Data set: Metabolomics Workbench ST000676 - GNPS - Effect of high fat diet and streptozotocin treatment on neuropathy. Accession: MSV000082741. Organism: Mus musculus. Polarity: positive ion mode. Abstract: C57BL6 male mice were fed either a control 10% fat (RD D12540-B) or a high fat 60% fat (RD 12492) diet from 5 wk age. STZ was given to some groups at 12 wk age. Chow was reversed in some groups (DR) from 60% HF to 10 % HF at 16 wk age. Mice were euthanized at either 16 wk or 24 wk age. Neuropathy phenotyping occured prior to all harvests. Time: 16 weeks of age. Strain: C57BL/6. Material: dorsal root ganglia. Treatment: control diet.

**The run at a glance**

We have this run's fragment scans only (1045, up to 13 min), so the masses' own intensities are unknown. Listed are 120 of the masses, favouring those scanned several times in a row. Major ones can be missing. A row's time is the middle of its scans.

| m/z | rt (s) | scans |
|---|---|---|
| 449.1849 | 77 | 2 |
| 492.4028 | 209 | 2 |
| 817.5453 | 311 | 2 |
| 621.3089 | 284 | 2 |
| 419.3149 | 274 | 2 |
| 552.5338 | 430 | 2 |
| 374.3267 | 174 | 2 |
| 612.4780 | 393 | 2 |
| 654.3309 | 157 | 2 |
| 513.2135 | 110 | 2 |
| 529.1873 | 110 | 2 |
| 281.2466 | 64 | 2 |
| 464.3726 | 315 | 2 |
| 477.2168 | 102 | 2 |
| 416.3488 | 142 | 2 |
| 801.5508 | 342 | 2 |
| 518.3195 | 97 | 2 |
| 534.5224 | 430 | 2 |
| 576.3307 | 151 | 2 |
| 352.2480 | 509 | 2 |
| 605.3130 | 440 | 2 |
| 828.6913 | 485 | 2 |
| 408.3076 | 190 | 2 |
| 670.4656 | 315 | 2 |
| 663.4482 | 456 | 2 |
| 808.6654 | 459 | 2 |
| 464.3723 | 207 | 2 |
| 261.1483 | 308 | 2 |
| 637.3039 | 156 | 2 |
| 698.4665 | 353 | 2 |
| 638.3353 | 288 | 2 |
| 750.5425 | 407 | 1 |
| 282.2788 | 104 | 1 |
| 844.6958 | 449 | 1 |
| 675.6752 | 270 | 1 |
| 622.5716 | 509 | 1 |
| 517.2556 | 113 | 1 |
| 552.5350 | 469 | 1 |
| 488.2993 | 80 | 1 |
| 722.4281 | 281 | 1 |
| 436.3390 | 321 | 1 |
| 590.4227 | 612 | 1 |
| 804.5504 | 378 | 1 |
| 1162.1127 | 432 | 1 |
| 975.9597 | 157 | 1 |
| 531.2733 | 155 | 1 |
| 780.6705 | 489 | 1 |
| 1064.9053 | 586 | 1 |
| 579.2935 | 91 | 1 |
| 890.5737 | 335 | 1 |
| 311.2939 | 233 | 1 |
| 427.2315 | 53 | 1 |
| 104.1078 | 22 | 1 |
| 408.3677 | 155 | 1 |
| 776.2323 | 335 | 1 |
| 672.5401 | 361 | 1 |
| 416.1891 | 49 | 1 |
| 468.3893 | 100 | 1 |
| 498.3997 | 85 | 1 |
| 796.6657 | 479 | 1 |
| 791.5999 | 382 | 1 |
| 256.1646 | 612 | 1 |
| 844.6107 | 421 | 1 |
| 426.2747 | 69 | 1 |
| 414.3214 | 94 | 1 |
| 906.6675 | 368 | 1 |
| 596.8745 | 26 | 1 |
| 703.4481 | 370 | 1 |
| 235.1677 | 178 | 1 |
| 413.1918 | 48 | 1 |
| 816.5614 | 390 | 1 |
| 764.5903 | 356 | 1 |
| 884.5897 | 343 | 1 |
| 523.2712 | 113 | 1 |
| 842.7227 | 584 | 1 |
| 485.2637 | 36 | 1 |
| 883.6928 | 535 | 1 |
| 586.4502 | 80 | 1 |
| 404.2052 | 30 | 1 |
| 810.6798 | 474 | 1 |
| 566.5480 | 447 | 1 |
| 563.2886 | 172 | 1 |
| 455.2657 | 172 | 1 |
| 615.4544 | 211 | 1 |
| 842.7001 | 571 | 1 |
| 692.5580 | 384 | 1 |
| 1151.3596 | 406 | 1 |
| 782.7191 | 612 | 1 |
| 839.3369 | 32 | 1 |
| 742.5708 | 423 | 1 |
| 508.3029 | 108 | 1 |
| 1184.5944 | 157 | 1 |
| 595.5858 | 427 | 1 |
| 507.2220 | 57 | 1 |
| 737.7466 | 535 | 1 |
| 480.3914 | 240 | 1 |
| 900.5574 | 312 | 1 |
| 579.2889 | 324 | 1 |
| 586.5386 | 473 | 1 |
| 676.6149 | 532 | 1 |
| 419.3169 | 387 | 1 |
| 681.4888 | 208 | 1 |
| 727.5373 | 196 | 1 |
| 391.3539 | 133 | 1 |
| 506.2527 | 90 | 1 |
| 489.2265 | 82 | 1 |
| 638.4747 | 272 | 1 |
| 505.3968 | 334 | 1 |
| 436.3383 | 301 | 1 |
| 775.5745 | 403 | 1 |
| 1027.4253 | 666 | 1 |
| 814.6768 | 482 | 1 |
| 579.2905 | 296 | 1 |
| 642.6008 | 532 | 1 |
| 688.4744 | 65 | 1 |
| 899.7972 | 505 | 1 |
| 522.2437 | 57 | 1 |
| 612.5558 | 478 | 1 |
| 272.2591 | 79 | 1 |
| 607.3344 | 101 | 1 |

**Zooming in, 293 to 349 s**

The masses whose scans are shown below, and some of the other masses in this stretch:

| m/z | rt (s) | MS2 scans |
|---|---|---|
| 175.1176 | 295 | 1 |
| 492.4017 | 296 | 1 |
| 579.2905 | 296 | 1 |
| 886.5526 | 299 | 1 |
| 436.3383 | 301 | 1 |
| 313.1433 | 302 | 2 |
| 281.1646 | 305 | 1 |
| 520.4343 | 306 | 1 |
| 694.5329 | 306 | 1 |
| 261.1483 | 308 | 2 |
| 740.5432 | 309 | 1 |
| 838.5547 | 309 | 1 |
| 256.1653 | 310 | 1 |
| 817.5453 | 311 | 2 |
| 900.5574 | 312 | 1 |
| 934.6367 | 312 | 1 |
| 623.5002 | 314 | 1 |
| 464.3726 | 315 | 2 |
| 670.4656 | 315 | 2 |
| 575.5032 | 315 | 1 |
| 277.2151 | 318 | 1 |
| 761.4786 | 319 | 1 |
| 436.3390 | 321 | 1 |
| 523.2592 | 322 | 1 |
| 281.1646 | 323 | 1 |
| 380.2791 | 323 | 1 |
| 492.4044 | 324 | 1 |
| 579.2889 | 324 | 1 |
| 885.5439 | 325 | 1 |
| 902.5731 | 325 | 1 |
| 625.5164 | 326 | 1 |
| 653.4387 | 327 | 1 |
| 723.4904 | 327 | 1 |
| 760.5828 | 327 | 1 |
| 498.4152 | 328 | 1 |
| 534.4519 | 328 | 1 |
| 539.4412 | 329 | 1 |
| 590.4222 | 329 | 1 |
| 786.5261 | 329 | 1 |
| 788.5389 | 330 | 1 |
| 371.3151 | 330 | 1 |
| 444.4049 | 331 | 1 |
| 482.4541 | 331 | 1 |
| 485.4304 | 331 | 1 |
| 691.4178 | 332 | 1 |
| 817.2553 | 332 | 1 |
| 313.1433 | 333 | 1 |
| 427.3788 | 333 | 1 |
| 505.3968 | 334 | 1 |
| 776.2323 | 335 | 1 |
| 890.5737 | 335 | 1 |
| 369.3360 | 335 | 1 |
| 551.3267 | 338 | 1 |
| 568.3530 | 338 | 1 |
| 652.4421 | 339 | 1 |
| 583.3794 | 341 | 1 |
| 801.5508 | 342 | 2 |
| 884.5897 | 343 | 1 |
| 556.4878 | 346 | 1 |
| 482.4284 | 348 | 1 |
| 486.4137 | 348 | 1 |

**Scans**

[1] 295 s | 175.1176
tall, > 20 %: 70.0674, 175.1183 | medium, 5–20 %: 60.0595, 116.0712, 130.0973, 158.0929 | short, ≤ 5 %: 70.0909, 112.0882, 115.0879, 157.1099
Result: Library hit: Arginine; C6H14N4O2; [M+H]+; C(=O)(O)C(N)CCCNC(=N)N. Class: Carboxylic acids and derivatives.
Peaks:
  m/z 116.0712 C5H10NO2+ (*CCCC(N)C(=O)O)
  m/z 130.0973 C5H12N3O+ loss of CH3NO
  m/z 158.0929 C6H12N3O2+ loss of NH3
  m/z 175.1183 precursor

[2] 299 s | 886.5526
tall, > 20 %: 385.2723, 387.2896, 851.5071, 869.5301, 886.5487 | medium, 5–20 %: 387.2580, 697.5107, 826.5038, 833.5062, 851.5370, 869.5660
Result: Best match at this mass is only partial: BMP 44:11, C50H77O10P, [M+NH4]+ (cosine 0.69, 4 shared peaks). Neutral losses: NH3 to 869.5301.

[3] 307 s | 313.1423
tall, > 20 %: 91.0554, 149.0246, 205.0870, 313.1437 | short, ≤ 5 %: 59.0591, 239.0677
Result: The ion is C19H21O4+. This scan alone may not settle the call.

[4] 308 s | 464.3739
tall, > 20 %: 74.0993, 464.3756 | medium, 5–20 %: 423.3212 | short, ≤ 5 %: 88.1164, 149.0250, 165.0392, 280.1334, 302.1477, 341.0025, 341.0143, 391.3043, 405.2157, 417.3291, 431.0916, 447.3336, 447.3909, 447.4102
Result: Ion formula probably C28H50NO4+. This scan alone may not settle the call.

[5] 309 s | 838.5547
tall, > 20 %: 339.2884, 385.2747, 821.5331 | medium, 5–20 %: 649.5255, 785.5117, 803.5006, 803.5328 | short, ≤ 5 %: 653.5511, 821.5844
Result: Ion formula probably C46H81NO10P+.
Peaks:
  m/z 339.2884 C21H39O3+
  m/z 385.2747 C25H37O3+
  m/z 785.5117 C46H74O8P+ loss of 2 H2O + NH3
  m/z 821.5331 C46H78O10P+ loss of NH3

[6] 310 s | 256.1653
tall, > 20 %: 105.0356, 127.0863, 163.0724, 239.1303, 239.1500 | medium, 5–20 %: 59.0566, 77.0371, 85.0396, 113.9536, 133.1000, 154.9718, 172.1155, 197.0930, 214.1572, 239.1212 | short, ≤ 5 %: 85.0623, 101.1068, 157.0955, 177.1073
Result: Neutral losses: C3H9N to 197.0930. Low-mass fragments fit 85.0396 C3H5N2O+.

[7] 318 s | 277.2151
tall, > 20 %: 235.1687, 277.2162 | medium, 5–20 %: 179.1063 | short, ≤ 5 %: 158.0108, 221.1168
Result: C18H29O2+; most likely C18H28O2 as [M+H]+. No structure assigned.
Peaks:
  m/z 179.1063 C11H15O2+ loss of C7H14
  m/z 235.1687 C15H23O2+ loss of C3H6
  m/z 277.2162 precursor

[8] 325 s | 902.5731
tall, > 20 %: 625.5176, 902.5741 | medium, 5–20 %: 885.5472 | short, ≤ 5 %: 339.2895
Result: C47H85NO13P+; most likely C47H81O13P as [M+NH4]+. No structure assigned. Class: Glycerophospholipids.
Peaks:
  m/z 339.2895 C21H39O3+
  m/z 885.5472 C47H82O13P+ loss of NH3
  m/z 902.5741 precursor

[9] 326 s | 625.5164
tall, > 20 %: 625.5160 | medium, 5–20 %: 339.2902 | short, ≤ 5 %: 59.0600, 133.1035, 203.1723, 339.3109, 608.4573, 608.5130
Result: Ion formula probably C41H69O4+.
Peaks:
  m/z 339.2902 C21H39O3+
  m/z 608.5130 C41H68O3+•
  m/z 625.5160 precursor

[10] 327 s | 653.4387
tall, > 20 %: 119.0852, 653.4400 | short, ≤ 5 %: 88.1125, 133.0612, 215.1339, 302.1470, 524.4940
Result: Ion formula probably C40H61O7+. Another ion of the same compound would help confirm this.
Peaks:
  m/z 119.0852 C9H11+
  m/z 653.4400 precursor

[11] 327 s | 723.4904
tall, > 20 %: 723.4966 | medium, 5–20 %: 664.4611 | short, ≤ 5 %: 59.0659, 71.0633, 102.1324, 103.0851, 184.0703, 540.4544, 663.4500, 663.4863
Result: Ion formula probably C39H73NaO8P+. Another ion of the same compound would help confirm this.

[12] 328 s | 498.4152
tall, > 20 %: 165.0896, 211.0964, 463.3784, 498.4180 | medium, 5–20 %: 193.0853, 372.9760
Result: C29H56NO5+; most likely C29H52O5 as [M+NH4]+. No structure assigned.
Peaks:
  m/z 193.0853 C11H13O3+
  m/z 211.0964 C11H15O4+
  m/z 463.3784 C29H51O4+ loss of H2O + NH3
  m/z 498.4180 precursor

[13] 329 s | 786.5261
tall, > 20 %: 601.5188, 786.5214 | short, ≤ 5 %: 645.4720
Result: Fragments are those of a phosphatidylserine. Mass fits PS 36:3, C42H76NO10P, as [M+H]+. Only the total of carbons and double bonds is known.
Peaks:
  m/z 601.5188 C39H69O4+
  m/z 786.5214 precursor

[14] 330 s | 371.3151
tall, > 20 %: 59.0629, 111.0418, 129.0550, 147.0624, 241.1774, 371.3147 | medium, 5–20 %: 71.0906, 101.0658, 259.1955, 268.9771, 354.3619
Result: The ion is C22H43O4+. This scan alone may not settle the call.

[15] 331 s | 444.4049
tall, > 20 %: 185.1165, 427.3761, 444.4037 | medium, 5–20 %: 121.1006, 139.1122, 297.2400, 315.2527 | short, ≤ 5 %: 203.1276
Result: The ion is C26H54NO4+. Class: Fatty Acyls.
Peaks:
  m/z 121.1006 C9H13+
  m/z 139.1122 C9H15O+
  m/z 185.1165 C10H17O3+
  m/z 315.2527 C18H35O4+
  m/z 427.3761 C26H51O4+ loss of NH3
  m/z 444.4037 precursor

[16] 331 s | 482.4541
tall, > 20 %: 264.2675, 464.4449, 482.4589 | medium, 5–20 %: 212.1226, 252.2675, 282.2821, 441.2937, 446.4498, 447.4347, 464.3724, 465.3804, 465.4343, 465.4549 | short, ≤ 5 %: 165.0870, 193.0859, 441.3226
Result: Tentatively the lipid Cer 30:1;O2 (C30H59NO3, [M+H]+). This scan alone may not settle the call.
Peaks:
  m/z 252.2675 C17H34N+
  m/z 264.2675 C18H34N+
  m/z 464.4449 C30H58NO2+ loss of H2O
  m/z 482.4589 precursor

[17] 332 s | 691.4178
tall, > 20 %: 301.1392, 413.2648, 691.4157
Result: C40H60NaO8+; most likely C40H60O8 as [M+Na]+. No structure assigned.
Peaks:
  m/z 413.2648 C24H38NaO4+
  m/z 691.4157 precursor

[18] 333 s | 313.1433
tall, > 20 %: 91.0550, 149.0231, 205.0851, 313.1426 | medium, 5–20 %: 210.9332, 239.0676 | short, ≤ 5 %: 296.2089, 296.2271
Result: Likely Benzyl butyl phthalate, CCCCOC(=O)c1ccccc1C(=O)OCc1ccccc1 or a close isomer (C19H20O4, [M+H]+). Class: Benzene and substituted derivatives.
Peaks:
  m/z 91.0550 C7H7+
  m/z 149.0231 C8H5O3+
  m/z 205.0851 C12H13O3+
  m/z 313.1426 precursor

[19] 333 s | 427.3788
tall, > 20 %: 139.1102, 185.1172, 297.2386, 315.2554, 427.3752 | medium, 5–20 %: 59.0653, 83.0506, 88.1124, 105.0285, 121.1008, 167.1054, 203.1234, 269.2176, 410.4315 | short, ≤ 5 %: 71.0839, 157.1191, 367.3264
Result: Low-mass fragments fit 121.1008 C9H13+, 88.1124 C5H14N+.

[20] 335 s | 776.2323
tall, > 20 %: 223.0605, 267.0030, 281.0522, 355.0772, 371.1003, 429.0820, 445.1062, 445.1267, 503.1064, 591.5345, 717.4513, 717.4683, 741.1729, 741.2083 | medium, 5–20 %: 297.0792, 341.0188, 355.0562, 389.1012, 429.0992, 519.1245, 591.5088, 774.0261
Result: Likely siloxane background ion. This scan alone may not settle the call.

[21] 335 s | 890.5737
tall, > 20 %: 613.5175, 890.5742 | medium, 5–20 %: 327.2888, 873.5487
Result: C46H85NO13P+; most likely C46H81O13P as [M+NH4]+. No structure assigned. Class: Glycerophospholipids.
Peaks:
  m/z 327.2888 C20H39O3+
  m/z 613.5175 C40H69O4+
  m/z 873.5487 C46H82O13P+ loss of NH3
  m/z 890.5742 precursor

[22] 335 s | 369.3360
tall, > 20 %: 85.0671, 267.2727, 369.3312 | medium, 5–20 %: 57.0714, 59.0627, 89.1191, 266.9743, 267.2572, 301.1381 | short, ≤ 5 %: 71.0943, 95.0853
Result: Ion formula probably C23H45O3+. This scan alone may not settle the call.

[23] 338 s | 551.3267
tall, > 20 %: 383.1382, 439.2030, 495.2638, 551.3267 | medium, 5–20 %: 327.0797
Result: Tentatively bis(2,4-ditert-butylphenyl) phenyl phosphate, CC(C)(C)c1ccc(OP(=O)(Oc2ccccc2)Oc2ccc(C(C)(C)C)cc2C(C)(C)C)c(C(C)(C)C)c1 (C34H47O4P, [M+H]+). Class: Organic phosphoric acids and derivatives.
Peaks:
  m/z 327.0797 C18H16O4P+
  m/z 439.2030 C26H32O4P+
  m/z 495.2638 C30H40O4P+ loss of C4H8
  m/z 551.3267 precursor
Possible structures for C34H47O4P [M+H]+ (probability):
  bis(2,4-ditert-butylphenyl) phenyl phosphate, CC(C)(C)c1ccc(OP(=O)(Oc2ccccc2)Oc2ccc(C(C)(C)C)cc2C(C)(C)C)c(C(C)(C)C)c1, p=55%
  other, p=45%

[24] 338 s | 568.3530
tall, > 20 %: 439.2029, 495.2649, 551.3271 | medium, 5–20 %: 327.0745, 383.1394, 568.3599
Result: Elutes with scan 23, and the two masses fit one molecule, C34H47O4P, as [M+H]+ there and [M+NH4]+ here. The ion is then C34H51NO4P+.
Peaks:
  m/z 383.1394 C22H24O4P+
  m/z 439.2029 C26H32O4P+
  m/z 495.2649 C30H40O4P+ loss of C4H11N
  m/z 551.3271 C34H48O4P+ loss of NH3
  m/z 568.3599 precursor
Possible structures for C34H47O4P [M+NH4]+ (probability):
  bis(2,4-ditert-butylphenyl) phenyl phosphate, CC(C)(C)c1ccc(OP(=O)(Oc2ccccc2)Oc2ccc(C(C)(C)C)cc2C(C)(C)C)c(C(C)(C)C)c1, p=22%
  CC(C)(C)c1ccc(OP(=O)(Oc2ccc(C(C)(C)C)cc2)Oc2ccc(C(C)(C)C)cc2C(C)(C)C)cc1 (in silico), p=12%
  other, p=66%

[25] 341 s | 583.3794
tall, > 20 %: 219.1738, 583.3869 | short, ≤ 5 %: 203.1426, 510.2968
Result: Ion formula probably C33H51N4O5+.
Peaks:
  m/z 219.1738 C15H23O+
  m/z 583.3869 precursor
Possible structures for C33H47N3O5 [M+NH4]+ (probability):
  CC(C)(C)c1cc(Cn2c(=O)[nH]c(=O)n(Cc3cc(C(C)(C)C)c(O)c(C(C)(C)C)c3)c2=O)cc(C(C)(C)C)c1O, p=28%
  other, p=72%

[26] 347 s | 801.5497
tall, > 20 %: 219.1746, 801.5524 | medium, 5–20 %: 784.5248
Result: Tentatively Irganox 3114, CC(C)(C)c1cc(Cn2c(=O)n(Cc3cc(C(C)(C)C)c(O)c(C(C)(C)C)c3)c(=O)n(Cc3cc(C(C)(C)C)c(O)c(C(C)(C)C)c3)c2=O)cc(C(C)(C)C)c1O (C48H69N3O6, [M+NH4]+). Class: Benzene and substituted derivatives.
Peaks:
  m/z 219.1746 C15H23O+
  m/z 784.5248 C48H70N3O6+ loss of NH3
  m/z 801.5524 precursor
Possible structures for C48H69N3O6 [M+NH4]+ (probability):
  Irganox 3114, CC(C)(C)c1cc(Cn2c(=O)n(Cc3cc(C(C)(C)C)c(O)c(C(C)(C)C)c3)c(=O)n(Cc3cc(C(C)(C)C)c(O)c(C(C)(C)C)c3)c2=O)cc(C(C)(C)C)c1O, p=65%
  other, p=35%

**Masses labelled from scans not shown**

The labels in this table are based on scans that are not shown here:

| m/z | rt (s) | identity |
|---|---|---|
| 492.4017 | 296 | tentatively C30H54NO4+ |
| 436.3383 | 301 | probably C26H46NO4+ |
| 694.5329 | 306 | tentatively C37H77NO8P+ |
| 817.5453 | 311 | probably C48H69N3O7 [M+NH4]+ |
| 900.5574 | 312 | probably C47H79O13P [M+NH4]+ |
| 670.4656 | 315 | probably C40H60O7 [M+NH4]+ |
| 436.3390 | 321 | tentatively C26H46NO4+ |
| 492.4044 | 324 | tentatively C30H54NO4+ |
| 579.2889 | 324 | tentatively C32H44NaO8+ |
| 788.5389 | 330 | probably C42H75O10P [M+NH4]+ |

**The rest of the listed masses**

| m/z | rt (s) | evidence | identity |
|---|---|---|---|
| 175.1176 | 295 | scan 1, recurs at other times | putatively Arginine, C6H14N4O2 [M+H]+ (perhaps background, or a peak's tail) |
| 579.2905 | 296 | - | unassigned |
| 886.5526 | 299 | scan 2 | unassigned |
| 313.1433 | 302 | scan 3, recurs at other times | probably C19H21O4+ (perhaps background, or a peak's tail) |
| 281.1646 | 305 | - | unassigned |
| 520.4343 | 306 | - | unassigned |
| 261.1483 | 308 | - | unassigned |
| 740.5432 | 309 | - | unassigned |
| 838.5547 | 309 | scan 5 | tentatively C46H81NO10P+ |
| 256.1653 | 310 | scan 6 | unassigned |
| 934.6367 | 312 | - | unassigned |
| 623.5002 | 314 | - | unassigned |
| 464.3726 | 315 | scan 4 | tentatively C28H50NO4+ |
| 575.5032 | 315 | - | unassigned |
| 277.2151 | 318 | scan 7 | probably C18H28O2 [M+H]+ |
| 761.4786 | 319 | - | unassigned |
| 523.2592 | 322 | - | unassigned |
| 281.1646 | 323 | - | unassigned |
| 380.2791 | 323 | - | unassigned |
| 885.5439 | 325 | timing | probably [M+H]+ of the molecule that gives 902.5731 (C47H81O13P) |
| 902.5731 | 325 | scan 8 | probably C47H81O13P [M+NH4]+ |
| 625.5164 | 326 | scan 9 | tentatively C41H69O4+ |
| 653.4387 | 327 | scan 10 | tentatively C40H61O7+ |
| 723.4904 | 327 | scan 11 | tentatively C39H73NaO8P+ |
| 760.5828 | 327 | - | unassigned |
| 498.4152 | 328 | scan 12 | probably C29H52O5 [M+NH4]+ |
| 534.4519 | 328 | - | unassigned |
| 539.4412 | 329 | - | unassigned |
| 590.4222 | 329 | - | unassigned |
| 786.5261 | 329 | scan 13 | PS 36:3, C42H76NO10P [M+H]+ |
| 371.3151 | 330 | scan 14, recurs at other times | probably C22H43O4+ (perhaps background, or a peak's tail) |
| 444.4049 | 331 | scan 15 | C26H54NO4+ |
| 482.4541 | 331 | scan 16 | tentatively Cer 30:1;O2, C30H59NO3 [M+H]+ |
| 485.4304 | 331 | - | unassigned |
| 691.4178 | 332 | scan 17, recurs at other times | probably C40H60O8 [M+Na]+ (perhaps background, or a peak's tail) |
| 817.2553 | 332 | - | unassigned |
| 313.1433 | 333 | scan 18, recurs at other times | likely Benzyl butyl phthalate or an isomer, C19H20O4 [M+H]+, usually a lab contaminant (perhaps background, or a peak's tail) |
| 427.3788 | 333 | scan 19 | unassigned |
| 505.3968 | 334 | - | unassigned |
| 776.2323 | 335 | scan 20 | probably a siloxane background ion |
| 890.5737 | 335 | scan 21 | probably C46H81O13P [M+NH4]+ |
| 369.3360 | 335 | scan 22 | tentatively C23H45O3+ |
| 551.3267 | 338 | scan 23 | tentatively bis(2,4-ditert-butylphenyl) phenyl phosphate, C34H47O4P [M+H]+, usually a lab contaminant |
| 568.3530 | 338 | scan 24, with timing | probably [M+NH4]+ of the molecule that gives 551.3267 (tentatively bis(2,4-ditert-butylphenyl) phenyl phosphate), usually a lab contaminant |
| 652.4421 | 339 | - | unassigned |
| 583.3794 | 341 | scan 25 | tentatively C33H51N4O5+ |
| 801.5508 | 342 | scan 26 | tentatively Irganox 3114, C48H69N3O6 [M+NH4]+, usually a lab contaminant |
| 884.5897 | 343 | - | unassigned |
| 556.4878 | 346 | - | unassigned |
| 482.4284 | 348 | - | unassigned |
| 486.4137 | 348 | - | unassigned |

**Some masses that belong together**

- At 325 s, 2 masses probably come from one molecule, C47H81O13P: 902.5731 [M+NH4]+ and 885.5439 [M+H]+.
- At 338 s, 2 masses probably come from one molecule, tentatively bis(2,4-ditert-butylphenyl) phenyl phosphate (C34H47O4P), usually a lab contaminant: 551.3267 [M+H]+ and 568.3530 [M+NH4]+.